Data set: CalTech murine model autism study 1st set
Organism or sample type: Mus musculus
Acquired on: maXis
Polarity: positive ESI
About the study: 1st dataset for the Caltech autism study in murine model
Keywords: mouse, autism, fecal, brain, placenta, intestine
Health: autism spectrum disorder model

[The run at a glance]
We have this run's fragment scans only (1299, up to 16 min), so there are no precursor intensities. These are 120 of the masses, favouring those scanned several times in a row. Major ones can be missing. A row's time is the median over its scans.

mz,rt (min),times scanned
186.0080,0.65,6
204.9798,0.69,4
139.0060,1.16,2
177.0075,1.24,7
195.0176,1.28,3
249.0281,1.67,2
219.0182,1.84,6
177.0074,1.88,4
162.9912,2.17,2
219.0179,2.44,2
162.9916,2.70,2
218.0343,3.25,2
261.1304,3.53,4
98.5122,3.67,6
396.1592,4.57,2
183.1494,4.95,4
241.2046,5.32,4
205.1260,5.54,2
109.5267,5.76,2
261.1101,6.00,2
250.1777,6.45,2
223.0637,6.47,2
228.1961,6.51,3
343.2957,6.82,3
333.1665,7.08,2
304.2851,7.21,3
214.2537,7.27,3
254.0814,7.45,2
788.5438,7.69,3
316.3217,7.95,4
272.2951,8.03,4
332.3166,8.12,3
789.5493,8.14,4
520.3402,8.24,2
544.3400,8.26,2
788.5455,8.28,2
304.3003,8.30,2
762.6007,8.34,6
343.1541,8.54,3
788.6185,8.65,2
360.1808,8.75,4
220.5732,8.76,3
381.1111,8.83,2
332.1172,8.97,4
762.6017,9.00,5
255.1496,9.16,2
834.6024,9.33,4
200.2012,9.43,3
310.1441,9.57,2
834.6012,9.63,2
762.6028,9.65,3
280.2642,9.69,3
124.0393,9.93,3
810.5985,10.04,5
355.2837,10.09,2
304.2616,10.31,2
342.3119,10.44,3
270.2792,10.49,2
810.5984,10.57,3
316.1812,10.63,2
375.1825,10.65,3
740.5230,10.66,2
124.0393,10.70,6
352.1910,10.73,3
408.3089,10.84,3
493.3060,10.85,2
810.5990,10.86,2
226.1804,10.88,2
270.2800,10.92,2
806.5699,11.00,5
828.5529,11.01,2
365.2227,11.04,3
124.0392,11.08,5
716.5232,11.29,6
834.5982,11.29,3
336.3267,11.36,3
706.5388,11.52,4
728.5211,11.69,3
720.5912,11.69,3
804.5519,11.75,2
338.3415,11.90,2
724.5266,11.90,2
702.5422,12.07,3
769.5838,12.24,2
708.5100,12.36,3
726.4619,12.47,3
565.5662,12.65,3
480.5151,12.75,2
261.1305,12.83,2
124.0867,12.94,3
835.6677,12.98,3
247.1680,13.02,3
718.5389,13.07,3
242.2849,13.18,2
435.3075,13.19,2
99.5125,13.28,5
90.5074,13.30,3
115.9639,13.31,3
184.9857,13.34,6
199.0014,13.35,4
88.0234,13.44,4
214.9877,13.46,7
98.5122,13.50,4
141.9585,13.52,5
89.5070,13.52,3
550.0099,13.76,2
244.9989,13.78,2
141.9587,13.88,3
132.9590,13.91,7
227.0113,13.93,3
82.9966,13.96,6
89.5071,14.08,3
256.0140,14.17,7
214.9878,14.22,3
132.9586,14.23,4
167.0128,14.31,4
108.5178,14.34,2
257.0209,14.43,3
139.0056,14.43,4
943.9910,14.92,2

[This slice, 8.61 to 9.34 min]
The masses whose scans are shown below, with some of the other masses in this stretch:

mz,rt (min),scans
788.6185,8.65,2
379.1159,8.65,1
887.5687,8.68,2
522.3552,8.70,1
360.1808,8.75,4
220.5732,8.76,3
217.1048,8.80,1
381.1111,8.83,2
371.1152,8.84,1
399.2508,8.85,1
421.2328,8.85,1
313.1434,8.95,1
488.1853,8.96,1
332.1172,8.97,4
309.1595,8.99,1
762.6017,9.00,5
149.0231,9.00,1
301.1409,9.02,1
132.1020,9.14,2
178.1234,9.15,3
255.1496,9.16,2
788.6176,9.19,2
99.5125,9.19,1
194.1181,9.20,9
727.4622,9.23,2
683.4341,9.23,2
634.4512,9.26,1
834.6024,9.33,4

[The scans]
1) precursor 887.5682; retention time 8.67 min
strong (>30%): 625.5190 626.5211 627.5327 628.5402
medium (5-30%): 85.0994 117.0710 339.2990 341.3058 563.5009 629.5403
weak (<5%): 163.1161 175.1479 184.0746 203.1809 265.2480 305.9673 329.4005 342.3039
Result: C47H84O13P+; most likely C47H83O13P as [M+H]+. No structure assigned.
Annotated peaks: 175.1479 C13H19+; 341.3058 C21H41O3+; 563.5009 C36H67O4+; 627.5327 C41H71O4+; 628.5402 C41H72O4+•

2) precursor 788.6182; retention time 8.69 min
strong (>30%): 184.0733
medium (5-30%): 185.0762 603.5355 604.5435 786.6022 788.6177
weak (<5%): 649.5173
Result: PC 36:1, C44H86NO8P, [M+H]+; phosphatidylcholine by its class-specific fragments.
Annotated peaks: 184.0733 C5H15NO4P+; 649.5173 C36H74O7P+ (C8H13NO lost); 788.6177 C44H87NO8P+ precursor

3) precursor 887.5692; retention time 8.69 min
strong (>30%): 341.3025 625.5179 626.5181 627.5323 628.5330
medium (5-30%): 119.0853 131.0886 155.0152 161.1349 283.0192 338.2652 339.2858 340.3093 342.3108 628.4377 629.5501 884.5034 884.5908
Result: Tentative composition C47H84O13P+. Likely class: Glycerophospholipids. This scan alone may not settle the call.
Annotated peaks: 119.0853 C9H11+; 283.0192 C8H12O9P+; 339.2858 C21H39O3+; 340.3093 C25H40+•; 341.3025 C21H41O3+; 627.5323 C41H71O4+; 629.5501 C41H73O4+

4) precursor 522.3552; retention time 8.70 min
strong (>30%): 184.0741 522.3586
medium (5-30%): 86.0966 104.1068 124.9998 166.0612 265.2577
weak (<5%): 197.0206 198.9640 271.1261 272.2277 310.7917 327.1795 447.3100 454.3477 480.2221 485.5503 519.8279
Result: lysophosphatidylcholine; LPC 18:1; C26H52NO7P; [M+H]+.
Annotated peaks: 86.0966 C5H12N+; 104.1068 C5H14NO+; 124.9998 C2H6O4P+; 166.0612 C5H13NO3P+; 197.0206 C5H10O6P+; 522.3586 C26H53NO7P+ precursor

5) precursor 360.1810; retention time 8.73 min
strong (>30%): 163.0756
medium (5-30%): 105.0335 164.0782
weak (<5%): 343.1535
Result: [M+NH4]+ of C20H22O5; best candidate, uncertain: Di(propylene glycol) dibenzoate, CC(COCC(C)OC(=O)c1ccccc1)OC(=O)c1ccccc1. Likely class: Benzene and substituted derivatives.
Annotated peaks: 105.0335 C7H5O+; 163.0756 C10H11O2+ (C10H15NO3 lost)
Chance of each structure for C20H22O5 [M+NH4]+: Di(propylene glycol) dibenzoate, CC(COCC(C)OC(=O)c1ccccc1)OC(=O)c1ccccc1 0.63; 2-(2-benzoyloxypropoxy)propyl benzoate, CC(COC(=O)c1ccccc1)OCC(C)OC(=O)c1ccccc1 0.14; 2-(1-benzoyloxypropan-2-yloxy)propyl benzoate, CC(COC(=O)c1ccccc1)OC(C)COC(=O)c1ccccc1 0.06; 3-(3-benzoyloxypropoxy)propyl benzoate, O=C(OCCCOCCCOC(=O)c1ccccc1)c1ccccc1 0.04; something else 0.13

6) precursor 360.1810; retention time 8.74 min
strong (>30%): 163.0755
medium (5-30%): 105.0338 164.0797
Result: [M+NH4]+ of C20H22O5; best candidate, uncertain: Di(propylene glycol) dibenzoate, CC(COCC(C)OC(=O)c1ccccc1)OC(=O)c1ccccc1.
Annotated peaks: 105.0338 C7H5O+; 163.0755 C10H11O2+ (C10H15NO3 lost)
Chance of each structure for C20H22O5 [M+NH4]+: Di(propylene glycol) dibenzoate, CC(COCC(C)OC(=O)c1ccccc1)OC(=O)c1ccccc1 0.63; 2-(2-benzoyloxypropoxy)propyl benzoate, CC(COC(=O)c1ccccc1)OCC(C)OC(=O)c1ccccc1 0.14; 2-(1-benzoyloxypropan-2-yloxy)propyl benzoate, CC(COC(=O)c1ccccc1)OC(C)COC(=O)c1ccccc1 0.06; 3-(3-benzoyloxypropoxy)propyl benzoate, O=C(OCCCOCCCOC(=O)c1ccccc1)c1ccccc1 0.04; something else 0.13

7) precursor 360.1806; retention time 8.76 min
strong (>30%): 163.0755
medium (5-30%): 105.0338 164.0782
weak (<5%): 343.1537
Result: [M+NH4]+ of C20H22O5; best candidate, uncertain: Di(propylene glycol) dibenzoate, CC(COCC(C)OC(=O)c1ccccc1)OC(=O)c1ccccc1.
Annotated peaks: 105.0338 C7H5O+; 163.0755 C10H11O2+ (C10H15NO3 lost)
Chance of each structure for C20H22O5 [M+NH4]+: Di(propylene glycol) dibenzoate, CC(COCC(C)OC(=O)c1ccccc1)OC(=O)c1ccccc1 0.62; 2-(2-benzoyloxypropoxy)propyl benzoate, CC(COC(=O)c1ccccc1)OCC(C)OC(=O)c1ccccc1 0.14; 2-(1-benzoyloxypropan-2-yloxy)propyl benzoate, CC(COC(=O)c1ccccc1)OC(C)COC(=O)c1ccccc1 0.06; 3-(3-benzoyloxypropoxy)propyl benzoate, O=C(OCCCOCCCOC(=O)c1ccccc1)c1ccccc1 0.04; something else 0.14

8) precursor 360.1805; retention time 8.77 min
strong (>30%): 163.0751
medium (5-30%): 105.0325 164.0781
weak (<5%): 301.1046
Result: [M+NH4]+ of C20H22O5; best candidate, uncertain: Di(propylene glycol) dibenzoate, CC(COCC(C)OC(=O)c1ccccc1)OC(=O)c1ccccc1.
Annotated peaks: 105.0325 C7H5O+; 163.0751 C10H11O2+ (C10H15NO3 lost)
Chance of each structure for C20H22O5 [M+NH4]+: Di(propylene glycol) dibenzoate, CC(COCC(C)OC(=O)c1ccccc1)OC(=O)c1ccccc1 0.63; 2-(2-benzoyloxypropoxy)propyl benzoate, CC(COC(=O)c1ccccc1)OCC(C)OC(=O)c1ccccc1 0.14; 2-(1-benzoyloxypropan-2-yloxy)propyl benzoate, CC(COC(=O)c1ccccc1)OC(C)COC(=O)c1ccccc1 0.06; 3-(3-benzoyloxypropoxy)propyl benzoate, O=C(OCCCOCCCOC(=O)c1ccccc1)c1ccccc1 0.04; something else 0.13

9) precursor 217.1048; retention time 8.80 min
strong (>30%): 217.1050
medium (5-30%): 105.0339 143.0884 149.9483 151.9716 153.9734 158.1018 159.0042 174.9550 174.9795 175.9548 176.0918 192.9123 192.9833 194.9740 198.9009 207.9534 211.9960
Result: Reads as inorganic or metal-containing ion. This scan alone may not settle the call.

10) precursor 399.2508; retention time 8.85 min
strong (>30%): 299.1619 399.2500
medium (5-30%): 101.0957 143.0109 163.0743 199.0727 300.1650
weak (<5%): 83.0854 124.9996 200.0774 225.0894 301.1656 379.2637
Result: Neutral formula C18H39O7P ([M+H]+); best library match Tri(butoxyethyl)phosphate, SMILES O(CCOCCCC)P(=O)(OCCOCCCC)OCCOCCCC. The spectrum does not separate it from CCCCOC(C)OP(=O)(OC(C)OCCCC)OC(C)OCCCC.
Annotated peaks: 83.0854 C6H11+; 101.0957 C6H13O+; 124.9996 C2H6O4P+; 143.0109 C2H8O5P+; 199.0727 C6H16O5P+; 225.0894 C8H18O5P+ (C10H22O2 lost); 299.1619 C12H28O6P+ (C6H12O lost); 399.2500 C18H40O7P+ precursor

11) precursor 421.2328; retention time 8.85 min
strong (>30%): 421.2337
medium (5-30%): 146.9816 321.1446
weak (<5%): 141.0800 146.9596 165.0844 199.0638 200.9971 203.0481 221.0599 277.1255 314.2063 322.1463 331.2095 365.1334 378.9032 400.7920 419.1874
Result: Elutes with scan 10, and the two masses fit one molecule, C18H39O7P, as [M+H]+ there and [M+Na]+ here. [M+Na]+ of C18H39O7P; best candidate, uncertain: Tri(butoxyethyl)phosphate, CCCCOCCOP(=O)(OCCOCCCC)OCCOCCCC. Likely class: Organic phosphoric acids and derivatives.
Annotated peaks: 146.9816 C2H5NaO4P+; 321.1446 C12H27NaO6P+ (C6H12O lost); 421.2337 C18H39NaO7P+ precursor
Chance of each structure for C18H39O7P [M+Na]+: Tri(butoxyethyl)phosphate, CCCCOCCOP(=O)(OCCOCCCC)OCCOCCCC 0.70; something else 0.30

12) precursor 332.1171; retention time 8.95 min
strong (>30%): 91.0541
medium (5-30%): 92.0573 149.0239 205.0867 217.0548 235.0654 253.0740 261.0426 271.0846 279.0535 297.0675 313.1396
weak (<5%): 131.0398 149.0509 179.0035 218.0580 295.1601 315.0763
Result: Formula candidates: C14H22NO6S+, score 0.20.

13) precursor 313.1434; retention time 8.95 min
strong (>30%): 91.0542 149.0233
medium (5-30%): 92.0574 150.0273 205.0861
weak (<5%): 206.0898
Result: Likely Benzyl butyl phthalate, CCCCOC(=O)c1ccccc1C(=O)OCc1ccccc1 or a close isomer (C19H20O4, [M+H]+).
Annotated peaks: 91.0542 C7H7+; 149.0233 C8H5O3+ (C11H16O lost); 205.0861 C12H13O3+ (C7H8O lost)

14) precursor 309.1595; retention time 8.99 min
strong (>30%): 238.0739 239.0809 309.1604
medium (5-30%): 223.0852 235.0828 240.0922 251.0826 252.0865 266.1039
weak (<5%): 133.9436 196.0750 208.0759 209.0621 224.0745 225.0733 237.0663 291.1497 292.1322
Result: C19H21N2O2+; most likely C19H20N2O2 as [M+H]+. No structure assigned.
Annotated peaks: 223.0852 C14H11N2O+ (C5H10O lost); 237.0663 C14H9N2O2+ (C5H12 lost); 238.0739 C14H10N2O2+•; 239.0809 C14H11N2O2+ (C5H10 lost); 291.1497 C19H19N2O+ (H2O lost); 292.1322 C19H18NO2+ (NH3 lost); 309.1604 C19H21N2O2+ precursor
Chance of each structure for C19H20N2O2 [M+H]+: 1-amino-4-(pentylamino)anthracene-9,10-dione, CCCCCNc1ccc(N)c2c1C(=O)c1ccccc1C2=O 0.07; CC(C)CCNc1ccc(N)c2c1C(=O)c1ccccc1C2=O (in silico) 0.05; something else 0.88

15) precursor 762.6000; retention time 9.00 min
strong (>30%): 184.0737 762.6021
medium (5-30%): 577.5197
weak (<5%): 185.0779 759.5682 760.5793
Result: phosphatidylcholine; PC 34:0; C42H84NO8P; [M+H]+.

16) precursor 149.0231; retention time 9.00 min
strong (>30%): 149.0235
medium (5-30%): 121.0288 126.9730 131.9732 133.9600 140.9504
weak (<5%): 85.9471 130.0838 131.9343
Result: Tentative composition C8H5O3+.

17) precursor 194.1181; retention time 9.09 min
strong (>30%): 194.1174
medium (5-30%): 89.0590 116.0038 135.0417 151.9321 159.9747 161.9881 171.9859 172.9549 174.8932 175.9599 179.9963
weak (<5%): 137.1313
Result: Composition C11H16NO2+; not identified further. This scan alone may not settle the call.

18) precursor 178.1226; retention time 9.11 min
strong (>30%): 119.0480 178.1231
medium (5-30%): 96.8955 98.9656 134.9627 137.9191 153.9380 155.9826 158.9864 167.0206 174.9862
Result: Tentative composition C11H16NO+.

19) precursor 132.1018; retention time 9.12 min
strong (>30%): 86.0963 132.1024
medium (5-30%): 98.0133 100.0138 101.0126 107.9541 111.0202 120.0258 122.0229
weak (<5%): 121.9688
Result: Tentatively Leucine, CC(C)CC(N)C(=O)O or a related isomer (C6H13NO2, [M+H]+). This scan alone may not settle the call.
Annotated peaks: 86.0963 C5H12N+ (CH2O2 lost); 132.1024 C6H14NO2+ precursor

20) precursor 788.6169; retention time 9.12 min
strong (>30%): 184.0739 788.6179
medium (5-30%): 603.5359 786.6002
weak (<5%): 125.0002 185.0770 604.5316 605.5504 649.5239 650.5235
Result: [M+H]+ of PC 36:1, C44H86NO8P (rule-based lipid annotation).

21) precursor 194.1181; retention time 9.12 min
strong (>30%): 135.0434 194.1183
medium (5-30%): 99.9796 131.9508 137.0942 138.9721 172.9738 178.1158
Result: Tentative composition C11H16NO2+.

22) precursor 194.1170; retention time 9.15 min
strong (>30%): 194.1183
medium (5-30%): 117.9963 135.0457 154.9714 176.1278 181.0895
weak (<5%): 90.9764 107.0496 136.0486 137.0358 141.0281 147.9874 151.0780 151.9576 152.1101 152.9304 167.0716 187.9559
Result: Tentative composition C11H16NO2+.

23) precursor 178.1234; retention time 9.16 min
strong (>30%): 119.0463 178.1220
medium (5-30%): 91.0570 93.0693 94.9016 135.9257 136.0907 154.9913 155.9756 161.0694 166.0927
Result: Tentative composition C11H16NO+. This scan alone may not settle the call.

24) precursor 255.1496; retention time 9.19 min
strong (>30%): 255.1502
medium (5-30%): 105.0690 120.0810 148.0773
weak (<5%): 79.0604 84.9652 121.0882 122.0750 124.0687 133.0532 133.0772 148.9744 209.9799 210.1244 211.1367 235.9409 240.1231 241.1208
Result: Unassigned.

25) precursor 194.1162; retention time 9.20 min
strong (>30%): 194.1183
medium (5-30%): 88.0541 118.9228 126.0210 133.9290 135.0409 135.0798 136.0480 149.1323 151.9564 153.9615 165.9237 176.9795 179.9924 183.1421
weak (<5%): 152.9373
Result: Tentative composition C11H16NO2+. This scan alone may not settle the call.

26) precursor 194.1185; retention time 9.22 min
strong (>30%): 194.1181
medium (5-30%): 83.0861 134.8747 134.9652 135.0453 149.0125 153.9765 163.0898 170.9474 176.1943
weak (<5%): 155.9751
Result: Composition C11H16NO2+; not identified further. This scan alone may not settle the call.

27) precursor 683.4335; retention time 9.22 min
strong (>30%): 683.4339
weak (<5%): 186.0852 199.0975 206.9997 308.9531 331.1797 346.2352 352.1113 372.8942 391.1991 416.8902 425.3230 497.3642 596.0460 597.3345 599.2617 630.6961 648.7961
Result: Tentative composition C35H64NaO11+. This ion alone may not settle the call.

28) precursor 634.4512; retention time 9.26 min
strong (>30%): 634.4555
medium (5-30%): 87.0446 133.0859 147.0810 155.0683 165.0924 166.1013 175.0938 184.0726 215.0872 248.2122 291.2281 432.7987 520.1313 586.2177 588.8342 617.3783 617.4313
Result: Not annotated.

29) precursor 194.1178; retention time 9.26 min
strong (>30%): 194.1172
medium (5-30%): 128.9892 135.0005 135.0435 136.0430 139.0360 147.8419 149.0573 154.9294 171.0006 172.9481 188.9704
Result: Tentative composition C11H16NO2+.

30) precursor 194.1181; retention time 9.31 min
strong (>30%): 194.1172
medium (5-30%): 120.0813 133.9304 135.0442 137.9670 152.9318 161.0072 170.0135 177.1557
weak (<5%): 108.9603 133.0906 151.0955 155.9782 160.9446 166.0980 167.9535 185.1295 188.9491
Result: Tentative composition C11H16NO2+.

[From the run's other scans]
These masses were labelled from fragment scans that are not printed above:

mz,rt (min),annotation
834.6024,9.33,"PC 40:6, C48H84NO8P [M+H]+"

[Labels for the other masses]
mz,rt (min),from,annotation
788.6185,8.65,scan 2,"PC 36:1, C44H86NO8P [M+H]+"
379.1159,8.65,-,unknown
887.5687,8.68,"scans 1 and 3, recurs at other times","probably C47H83O13P [M+H]+ (perhaps background, or a peak's tail)"
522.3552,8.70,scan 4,"LPC 18:1, C26H52NO7P [M+H]+"
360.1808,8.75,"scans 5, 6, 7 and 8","tentatively Di(propylene glycol) dibenzoate, C20H22O5 [M+NH4]+, usually a lab contaminant"
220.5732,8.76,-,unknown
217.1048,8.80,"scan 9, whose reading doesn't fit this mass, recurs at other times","unknown (perhaps background, or a peak's tail)"
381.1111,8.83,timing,"probably [M+K]+ of the molecule that gives 360.1808 (tentatively Di(propylene glycol) dibenzoate), usually a lab contaminant"
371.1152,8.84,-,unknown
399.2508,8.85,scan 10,"putatively Tri(butoxyethyl)phosphate or an isomer, C18H39O7P [M+H]+, usually a lab contaminant"
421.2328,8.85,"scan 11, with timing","probably [M+Na]+ of the molecule that gives 399.2508 (putatively Tri(butoxyethyl)phosphate or an isomer), usually a lab contaminant"
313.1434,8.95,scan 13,"likely Benzyl butyl phthalate or an isomer, C19H20O4 [M+H]+, usually a lab contaminant"
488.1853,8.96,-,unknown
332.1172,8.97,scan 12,unknown
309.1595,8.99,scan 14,probably C19H20N2O2 [M+H]+
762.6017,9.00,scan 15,"PC 34:0, C42H84NO8P [M+H]+"
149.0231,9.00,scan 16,tentatively C8H5O3+
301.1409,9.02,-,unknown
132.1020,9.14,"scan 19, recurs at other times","tentatively Leucine or an isomer, C6H13NO2 [M+H]+ (perhaps background, or a peak's tail)"
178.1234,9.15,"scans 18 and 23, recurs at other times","tentatively C11H16NO+ (perhaps background, or a peak's tail)"
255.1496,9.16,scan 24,unknown
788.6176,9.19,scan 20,"PC 36:1, C44H86NO8P [M+H]+"
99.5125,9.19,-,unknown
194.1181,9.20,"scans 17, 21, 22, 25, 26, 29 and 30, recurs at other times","probably C11H16NO2+ (perhaps background, or a peak's tail)"
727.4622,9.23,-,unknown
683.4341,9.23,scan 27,tentatively C35H64NaO11+
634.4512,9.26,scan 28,unknown

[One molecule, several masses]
- At 8.75 min, 2 masses probably come from one molecule, tentatively Di(propylene glycol) dibenzoate (C20H22O5), usually a lab contaminant: 360.1808 [M+NH4]+ and 381.1111 [M+K]+.
- At 8.85 min, 2 masses probably come from one molecule, putatively Tri(butoxyethyl)phosphate or an isomer (C18H39O7P), usually a lab contaminant: 399.2508 [M+H]+ and 421.2328 [M+Na]+.